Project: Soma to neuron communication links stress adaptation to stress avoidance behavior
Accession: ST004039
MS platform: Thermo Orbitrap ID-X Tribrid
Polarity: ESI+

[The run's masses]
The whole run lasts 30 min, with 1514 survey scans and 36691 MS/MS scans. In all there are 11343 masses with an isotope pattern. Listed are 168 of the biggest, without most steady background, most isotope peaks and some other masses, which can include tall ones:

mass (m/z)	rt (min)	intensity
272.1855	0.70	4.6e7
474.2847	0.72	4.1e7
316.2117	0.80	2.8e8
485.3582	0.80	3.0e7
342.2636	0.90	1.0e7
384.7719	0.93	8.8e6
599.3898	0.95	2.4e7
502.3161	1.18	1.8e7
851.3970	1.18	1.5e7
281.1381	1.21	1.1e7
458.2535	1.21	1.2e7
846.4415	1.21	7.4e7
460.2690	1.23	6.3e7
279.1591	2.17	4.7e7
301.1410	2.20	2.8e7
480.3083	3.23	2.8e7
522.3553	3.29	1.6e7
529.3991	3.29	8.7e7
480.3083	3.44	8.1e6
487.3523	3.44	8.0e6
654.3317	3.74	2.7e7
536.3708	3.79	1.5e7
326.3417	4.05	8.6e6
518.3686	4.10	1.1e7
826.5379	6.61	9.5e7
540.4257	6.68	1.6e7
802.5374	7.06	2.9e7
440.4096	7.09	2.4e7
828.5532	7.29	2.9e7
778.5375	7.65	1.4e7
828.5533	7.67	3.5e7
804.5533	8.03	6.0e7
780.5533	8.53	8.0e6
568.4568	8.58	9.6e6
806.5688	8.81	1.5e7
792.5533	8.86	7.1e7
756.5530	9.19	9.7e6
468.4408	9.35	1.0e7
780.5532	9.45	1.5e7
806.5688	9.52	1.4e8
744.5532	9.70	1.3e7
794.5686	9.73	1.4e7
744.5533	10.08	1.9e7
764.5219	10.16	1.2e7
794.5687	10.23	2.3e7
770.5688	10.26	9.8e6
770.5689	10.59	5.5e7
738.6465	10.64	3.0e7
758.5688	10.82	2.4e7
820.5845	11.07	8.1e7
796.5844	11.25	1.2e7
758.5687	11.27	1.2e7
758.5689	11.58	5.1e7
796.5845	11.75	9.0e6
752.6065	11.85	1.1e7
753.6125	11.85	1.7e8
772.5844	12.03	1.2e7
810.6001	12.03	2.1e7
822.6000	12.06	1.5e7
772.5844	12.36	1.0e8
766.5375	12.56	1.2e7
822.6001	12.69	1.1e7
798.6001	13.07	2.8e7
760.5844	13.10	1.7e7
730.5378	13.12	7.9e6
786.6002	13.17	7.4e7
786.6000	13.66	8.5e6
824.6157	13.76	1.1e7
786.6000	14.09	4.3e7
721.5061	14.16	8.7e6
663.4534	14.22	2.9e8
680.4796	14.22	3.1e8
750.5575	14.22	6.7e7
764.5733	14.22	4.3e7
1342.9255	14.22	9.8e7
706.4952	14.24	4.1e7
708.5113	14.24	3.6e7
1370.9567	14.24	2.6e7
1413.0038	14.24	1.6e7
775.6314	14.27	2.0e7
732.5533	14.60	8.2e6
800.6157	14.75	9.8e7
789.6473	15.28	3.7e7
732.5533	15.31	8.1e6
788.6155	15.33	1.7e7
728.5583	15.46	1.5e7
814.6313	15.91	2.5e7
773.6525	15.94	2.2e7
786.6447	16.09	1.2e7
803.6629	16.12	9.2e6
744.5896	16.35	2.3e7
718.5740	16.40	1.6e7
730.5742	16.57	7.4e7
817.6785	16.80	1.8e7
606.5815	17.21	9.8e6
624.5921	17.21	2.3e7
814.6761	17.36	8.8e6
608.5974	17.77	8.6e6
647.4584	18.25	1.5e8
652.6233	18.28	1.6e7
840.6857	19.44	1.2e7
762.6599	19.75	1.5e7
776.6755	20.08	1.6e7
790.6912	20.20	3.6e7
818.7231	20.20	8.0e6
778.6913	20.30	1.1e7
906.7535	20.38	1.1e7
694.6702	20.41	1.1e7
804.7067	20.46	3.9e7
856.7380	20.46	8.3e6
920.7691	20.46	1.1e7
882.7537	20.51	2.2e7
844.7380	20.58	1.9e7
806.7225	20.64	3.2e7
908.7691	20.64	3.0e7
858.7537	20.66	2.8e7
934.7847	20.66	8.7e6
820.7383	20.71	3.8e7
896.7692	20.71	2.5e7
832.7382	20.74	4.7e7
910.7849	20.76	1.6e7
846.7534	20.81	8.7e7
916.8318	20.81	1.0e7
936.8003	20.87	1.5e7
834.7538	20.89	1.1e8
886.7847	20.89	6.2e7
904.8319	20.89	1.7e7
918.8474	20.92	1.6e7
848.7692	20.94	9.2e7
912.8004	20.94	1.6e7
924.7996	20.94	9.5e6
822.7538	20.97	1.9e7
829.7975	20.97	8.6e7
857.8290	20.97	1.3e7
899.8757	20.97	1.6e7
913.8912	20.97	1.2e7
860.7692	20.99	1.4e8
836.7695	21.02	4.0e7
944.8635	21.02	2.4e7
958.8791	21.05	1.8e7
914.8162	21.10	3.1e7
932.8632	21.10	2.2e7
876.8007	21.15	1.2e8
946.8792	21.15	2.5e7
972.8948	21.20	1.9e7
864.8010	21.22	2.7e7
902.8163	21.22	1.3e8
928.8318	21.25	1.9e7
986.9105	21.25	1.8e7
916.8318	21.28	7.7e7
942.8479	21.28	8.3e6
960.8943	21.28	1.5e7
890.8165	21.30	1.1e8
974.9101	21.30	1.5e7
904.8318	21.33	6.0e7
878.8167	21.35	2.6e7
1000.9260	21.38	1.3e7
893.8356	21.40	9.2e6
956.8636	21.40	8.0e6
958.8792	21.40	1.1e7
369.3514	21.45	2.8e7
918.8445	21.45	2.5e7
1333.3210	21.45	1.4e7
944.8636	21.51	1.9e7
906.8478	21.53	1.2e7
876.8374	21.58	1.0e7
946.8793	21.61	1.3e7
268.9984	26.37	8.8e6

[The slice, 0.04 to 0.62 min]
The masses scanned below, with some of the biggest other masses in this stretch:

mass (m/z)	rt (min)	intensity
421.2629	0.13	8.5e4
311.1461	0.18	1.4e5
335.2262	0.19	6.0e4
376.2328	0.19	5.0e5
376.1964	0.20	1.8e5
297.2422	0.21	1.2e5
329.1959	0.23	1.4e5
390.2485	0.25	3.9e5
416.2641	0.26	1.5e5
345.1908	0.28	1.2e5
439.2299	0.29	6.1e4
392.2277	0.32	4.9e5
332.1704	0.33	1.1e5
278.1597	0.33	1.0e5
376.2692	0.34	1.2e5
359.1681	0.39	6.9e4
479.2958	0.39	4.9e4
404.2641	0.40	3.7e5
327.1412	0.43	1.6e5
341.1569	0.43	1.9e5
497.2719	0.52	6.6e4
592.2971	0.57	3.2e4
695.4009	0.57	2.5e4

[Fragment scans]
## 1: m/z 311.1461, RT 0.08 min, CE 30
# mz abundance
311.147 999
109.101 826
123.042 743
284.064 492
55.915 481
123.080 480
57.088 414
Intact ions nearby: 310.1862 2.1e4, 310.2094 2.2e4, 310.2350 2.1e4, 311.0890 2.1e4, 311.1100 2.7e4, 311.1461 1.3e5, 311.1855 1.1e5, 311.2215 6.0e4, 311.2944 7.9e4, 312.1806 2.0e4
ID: Ion formula C14H24NaO6+; adduct and structure open. Another ion of the same compound would help confirm this.
Assigned peaks: 109.101: C8H13+; 123.042: C5H8NaO2+; 123.080: C8H11O+; 311.147: precursor

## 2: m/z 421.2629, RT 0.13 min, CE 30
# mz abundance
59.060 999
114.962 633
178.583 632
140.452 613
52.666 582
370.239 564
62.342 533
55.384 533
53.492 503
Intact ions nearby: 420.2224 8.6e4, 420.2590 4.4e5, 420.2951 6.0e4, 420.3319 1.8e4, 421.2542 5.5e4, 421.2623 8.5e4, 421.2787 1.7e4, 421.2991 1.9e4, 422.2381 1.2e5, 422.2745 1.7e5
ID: Tentative composition C20H38NO8+. The selected precursor is its M+1 isotope peak. The spectrum may be mixed.

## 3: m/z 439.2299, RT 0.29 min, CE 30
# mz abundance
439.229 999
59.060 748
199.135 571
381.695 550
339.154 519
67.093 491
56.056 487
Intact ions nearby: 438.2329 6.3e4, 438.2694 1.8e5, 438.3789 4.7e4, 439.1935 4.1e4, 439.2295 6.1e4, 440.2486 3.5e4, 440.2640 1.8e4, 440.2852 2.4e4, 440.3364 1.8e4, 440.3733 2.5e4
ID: Tentative composition C21H36NaO8+. Another ion of the same compound would help confirm this. Some main peaks are unassigned, so the spectrum may be mixed. The spectrum may be mixed.

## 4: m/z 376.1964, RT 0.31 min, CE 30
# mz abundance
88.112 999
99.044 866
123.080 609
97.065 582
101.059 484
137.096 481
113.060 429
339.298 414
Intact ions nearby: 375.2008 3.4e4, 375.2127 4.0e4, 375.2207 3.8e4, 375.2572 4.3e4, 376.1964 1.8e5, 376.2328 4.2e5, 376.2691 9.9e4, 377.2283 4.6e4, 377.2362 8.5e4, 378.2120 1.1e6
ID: Tentative composition C17H30NO8+. The spectrum may be mixed.
Assigned peaks: 97.065: C6H9O+; 99.044: C5H7O2+; 101.059: C5H9O2+; 113.060: C6H9O2+; 123.080: C8H11O+; 137.096: C9H13O+

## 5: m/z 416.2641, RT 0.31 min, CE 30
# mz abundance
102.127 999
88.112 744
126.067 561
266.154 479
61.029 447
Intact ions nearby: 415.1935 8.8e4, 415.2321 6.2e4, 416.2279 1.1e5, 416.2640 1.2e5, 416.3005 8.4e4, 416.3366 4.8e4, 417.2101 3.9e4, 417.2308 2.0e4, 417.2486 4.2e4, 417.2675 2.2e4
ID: Tentative composition C21H38NO7+. Another ion of the same compound would help confirm this. The spectrum may be mixed.
Assigned peaks: 88.112: C5H14N+; 102.127: C6H16N+

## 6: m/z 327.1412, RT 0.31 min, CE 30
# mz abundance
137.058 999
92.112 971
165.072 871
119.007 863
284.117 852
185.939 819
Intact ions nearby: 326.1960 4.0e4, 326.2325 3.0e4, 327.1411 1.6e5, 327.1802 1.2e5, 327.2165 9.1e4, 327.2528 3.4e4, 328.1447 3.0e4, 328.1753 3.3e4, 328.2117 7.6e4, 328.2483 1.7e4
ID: Tentative composition C14H24NaO7+. Another ion of the same compound would help confirm this. Some main peaks are unassigned, so the spectrum may be mixed. The spectrum may be mixed.

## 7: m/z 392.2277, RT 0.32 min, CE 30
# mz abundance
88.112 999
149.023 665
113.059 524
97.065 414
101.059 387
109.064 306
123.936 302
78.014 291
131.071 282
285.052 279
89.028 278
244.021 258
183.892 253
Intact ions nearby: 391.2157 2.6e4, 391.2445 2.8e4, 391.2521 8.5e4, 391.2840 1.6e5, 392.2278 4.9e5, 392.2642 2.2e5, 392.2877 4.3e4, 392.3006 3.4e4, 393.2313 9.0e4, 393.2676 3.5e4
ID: Ion formula C18H34NO8+; adduct and structure open. A better scan would help confirm this.
Assigned peaks: 97.065: C6H9O+; 101.059: C5H9O2+; 109.064: C7H9O+; 113.059: C6H9O2+; 131.071: C6H11O3+; 149.023: C8H5O3+

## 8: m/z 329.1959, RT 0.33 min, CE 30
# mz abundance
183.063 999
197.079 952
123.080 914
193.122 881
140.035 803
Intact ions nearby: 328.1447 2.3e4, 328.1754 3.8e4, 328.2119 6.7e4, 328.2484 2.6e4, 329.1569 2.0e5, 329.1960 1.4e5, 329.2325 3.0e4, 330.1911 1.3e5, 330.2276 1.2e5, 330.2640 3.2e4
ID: Tentative composition C17H29O6+. Another ion of the same compound would help confirm this. The spectrum may be mixed.

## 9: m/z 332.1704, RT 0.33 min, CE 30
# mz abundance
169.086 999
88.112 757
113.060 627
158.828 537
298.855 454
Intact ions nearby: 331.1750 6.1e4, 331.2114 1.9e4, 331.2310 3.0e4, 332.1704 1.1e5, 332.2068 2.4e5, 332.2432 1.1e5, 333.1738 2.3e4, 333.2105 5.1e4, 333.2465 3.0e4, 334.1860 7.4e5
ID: Tentative composition C15H26NO7+. A better scan would help confirm this. The spectrum may be mixed.
Assigned peaks: 88.112: C5H14N+; 113.060: C6H9O2+; 169.086: C9H13O3+

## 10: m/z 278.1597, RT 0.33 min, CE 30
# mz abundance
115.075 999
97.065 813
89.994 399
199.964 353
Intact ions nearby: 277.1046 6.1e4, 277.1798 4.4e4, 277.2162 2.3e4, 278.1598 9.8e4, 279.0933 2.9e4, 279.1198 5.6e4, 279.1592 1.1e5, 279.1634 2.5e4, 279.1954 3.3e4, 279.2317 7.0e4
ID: Tentative composition C12H24NO6+.
Assigned peaks: 97.065: C6H9O+; 115.075: C6H11O2+

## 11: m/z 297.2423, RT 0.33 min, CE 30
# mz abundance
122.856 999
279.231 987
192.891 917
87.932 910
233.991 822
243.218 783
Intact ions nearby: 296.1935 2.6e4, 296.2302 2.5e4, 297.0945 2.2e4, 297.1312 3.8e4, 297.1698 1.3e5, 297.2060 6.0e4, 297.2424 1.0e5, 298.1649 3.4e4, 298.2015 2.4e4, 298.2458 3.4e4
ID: Tentative composition C18H33O3+. Some main peaks are unassigned, so the spectrum may be mixed. The spectrum may be mixed.

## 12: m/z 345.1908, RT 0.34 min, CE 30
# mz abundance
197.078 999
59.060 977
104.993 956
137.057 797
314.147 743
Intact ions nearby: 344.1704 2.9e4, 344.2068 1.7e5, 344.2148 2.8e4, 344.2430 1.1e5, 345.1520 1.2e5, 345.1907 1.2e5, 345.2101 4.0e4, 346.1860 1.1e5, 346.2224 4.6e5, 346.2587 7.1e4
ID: Tentative composition C17H29O7+. Another ion of the same compound would help confirm this. Some main peaks are unassigned, so the spectrum may be mixed. The spectrum may be mixed.

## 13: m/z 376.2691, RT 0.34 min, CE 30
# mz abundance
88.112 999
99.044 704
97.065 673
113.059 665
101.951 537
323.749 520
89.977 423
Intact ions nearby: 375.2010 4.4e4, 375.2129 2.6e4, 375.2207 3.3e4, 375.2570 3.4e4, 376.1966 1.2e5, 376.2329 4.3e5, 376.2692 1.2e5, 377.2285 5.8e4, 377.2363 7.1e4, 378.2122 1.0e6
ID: Tentative composition C19H38NO6+. The spectrum may be mixed.
Assigned peaks: 88.112: C5H14N+; 97.065: C6H9O+; 99.044: C5H7O2+; 113.059: C6H9O2+

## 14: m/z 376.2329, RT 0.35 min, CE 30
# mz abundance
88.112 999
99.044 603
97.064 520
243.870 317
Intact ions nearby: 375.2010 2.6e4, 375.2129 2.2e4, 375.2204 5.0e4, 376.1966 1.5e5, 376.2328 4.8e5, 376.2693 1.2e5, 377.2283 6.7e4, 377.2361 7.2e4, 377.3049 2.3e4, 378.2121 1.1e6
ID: Tentative composition C18H34NO7+. A better scan would help confirm this.
Assigned peaks: 88.112: C5H14N+; 97.064: C6H9O+; 99.044: C5H7O2+

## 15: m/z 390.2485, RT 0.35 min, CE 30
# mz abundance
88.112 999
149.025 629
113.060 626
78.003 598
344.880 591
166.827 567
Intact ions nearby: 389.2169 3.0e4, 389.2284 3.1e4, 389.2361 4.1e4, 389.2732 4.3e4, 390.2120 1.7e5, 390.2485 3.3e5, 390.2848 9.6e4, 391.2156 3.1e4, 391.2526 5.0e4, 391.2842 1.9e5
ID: Tentative composition C19H36NO7+. A better scan would help confirm this.

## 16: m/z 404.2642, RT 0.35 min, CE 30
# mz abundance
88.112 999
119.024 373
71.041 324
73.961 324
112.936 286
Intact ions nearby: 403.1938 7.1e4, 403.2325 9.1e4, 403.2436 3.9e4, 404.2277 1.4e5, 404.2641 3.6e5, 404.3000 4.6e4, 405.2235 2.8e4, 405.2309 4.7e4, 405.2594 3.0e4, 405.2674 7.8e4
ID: Tentative composition C20H38NO7+. A better scan would help confirm this. Some main peaks are unassigned, so the spectrum may be mixed.

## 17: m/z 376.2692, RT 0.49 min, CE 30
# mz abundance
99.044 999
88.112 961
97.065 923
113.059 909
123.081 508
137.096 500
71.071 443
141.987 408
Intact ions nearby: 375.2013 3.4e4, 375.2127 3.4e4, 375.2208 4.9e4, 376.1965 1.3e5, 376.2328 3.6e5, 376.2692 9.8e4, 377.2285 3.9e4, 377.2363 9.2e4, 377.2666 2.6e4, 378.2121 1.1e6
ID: Tentative composition C19H38NO6+. A better scan would help confirm this. The spectrum may be mixed.
Assigned peaks: 88.112: C5H14N+; 97.065: C6H9O+; 99.044: C5H7O2+; 113.059: C6H9O2+; 123.081: C8H11O+; 137.096: C9H13O+

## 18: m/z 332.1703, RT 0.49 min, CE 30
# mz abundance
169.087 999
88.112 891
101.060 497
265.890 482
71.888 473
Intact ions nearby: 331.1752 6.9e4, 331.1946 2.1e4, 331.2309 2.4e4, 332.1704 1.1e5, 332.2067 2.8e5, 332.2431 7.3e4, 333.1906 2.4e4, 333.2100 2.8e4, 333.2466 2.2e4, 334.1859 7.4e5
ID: Tentative composition C15H26NO7+. A better scan would help confirm this. The spectrum may be mixed.

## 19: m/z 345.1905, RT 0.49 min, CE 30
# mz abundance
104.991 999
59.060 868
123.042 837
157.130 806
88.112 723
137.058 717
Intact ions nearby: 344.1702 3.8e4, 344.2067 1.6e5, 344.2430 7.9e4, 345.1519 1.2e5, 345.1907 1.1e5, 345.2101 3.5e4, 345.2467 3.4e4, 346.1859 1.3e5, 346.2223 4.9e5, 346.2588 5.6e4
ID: Tentative composition C17H29O7+. Another ion of the same compound would help confirm this. Some main peaks are unassigned, so the spectrum may be mixed. The spectrum may be mixed.

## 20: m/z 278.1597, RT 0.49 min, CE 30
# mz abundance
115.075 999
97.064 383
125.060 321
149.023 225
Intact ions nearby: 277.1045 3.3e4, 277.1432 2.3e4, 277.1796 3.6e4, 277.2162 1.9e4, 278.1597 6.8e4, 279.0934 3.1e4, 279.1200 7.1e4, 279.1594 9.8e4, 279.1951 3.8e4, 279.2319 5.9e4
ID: Tentative composition C12H24NO6+.
Assigned peaks: 97.064: C6H9O+; 115.075: C6H11O2+; 125.060: C7H9O2+; 149.023: C8H5O3+

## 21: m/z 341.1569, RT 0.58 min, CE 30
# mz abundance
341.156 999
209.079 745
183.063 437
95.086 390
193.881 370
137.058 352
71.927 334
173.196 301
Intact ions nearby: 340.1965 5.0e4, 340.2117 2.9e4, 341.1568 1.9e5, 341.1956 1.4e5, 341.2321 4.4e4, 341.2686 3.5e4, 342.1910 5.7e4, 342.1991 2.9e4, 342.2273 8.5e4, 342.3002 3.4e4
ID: Tentative composition C15H26NaO7+. The call may need more than this one scan. The spectrum may be mixed.
Assigned peaks: 95.086: C7H11+; 183.063: C7H12NaO4+; 209.079: C9H14NaO4+; 341.156: precursor

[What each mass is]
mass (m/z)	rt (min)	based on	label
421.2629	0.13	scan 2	perhaps an isotope peak of C20H38NO8+
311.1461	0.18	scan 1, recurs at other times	probably C14H24NaO6+ (perhaps background, or a peak's tail)
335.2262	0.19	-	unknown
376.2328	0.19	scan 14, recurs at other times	tentatively C18H34NO7+ (perhaps background, or a peak's tail)
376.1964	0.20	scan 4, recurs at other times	tentatively C17H30NO8+ (the spectrum may be mixed) (perhaps background, or a peak's tail)
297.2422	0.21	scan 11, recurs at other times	tentatively C18H33O3+ (the spectrum may be mixed) (perhaps background, or a peak's tail)
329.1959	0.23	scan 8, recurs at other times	tentatively C17H29O6+ (the spectrum may be mixed) (perhaps background, or a peak's tail)
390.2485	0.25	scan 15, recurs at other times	tentatively C19H36NO7+ (perhaps background, or a peak's tail)
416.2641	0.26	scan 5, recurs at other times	tentatively C21H38NO7+ (the spectrum may be mixed) (perhaps background, or a peak's tail)
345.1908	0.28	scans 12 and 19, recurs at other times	tentatively C17H29O7+ (the spectrum may be mixed) (perhaps background, or a peak's tail)
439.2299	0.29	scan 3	tentatively C21H36NaO8+ (the spectrum may be mixed)
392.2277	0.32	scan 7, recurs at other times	probably C18H34NO8+ (perhaps background, or a peak's tail)
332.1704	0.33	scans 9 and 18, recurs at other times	tentatively C15H26NO7+ (the spectrum may be mixed) (perhaps background, or a peak's tail)
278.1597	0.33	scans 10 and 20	tentatively C12H24NO6+
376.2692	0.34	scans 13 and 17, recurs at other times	tentatively C19H38NO6+ (the spectrum may be mixed) (perhaps background, or a peak's tail)
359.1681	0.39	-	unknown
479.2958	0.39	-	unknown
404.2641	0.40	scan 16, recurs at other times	tentatively C20H38NO7+ (the spectrum may be mixed) (perhaps background, or a peak's tail)
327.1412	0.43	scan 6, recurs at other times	tentatively C14H24NaO7+ (the spectrum may be mixed) (perhaps background, or a peak's tail)
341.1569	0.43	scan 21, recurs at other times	tentatively C15H26NaO7+ (the spectrum may be mixed) (perhaps background, or a peak's tail)
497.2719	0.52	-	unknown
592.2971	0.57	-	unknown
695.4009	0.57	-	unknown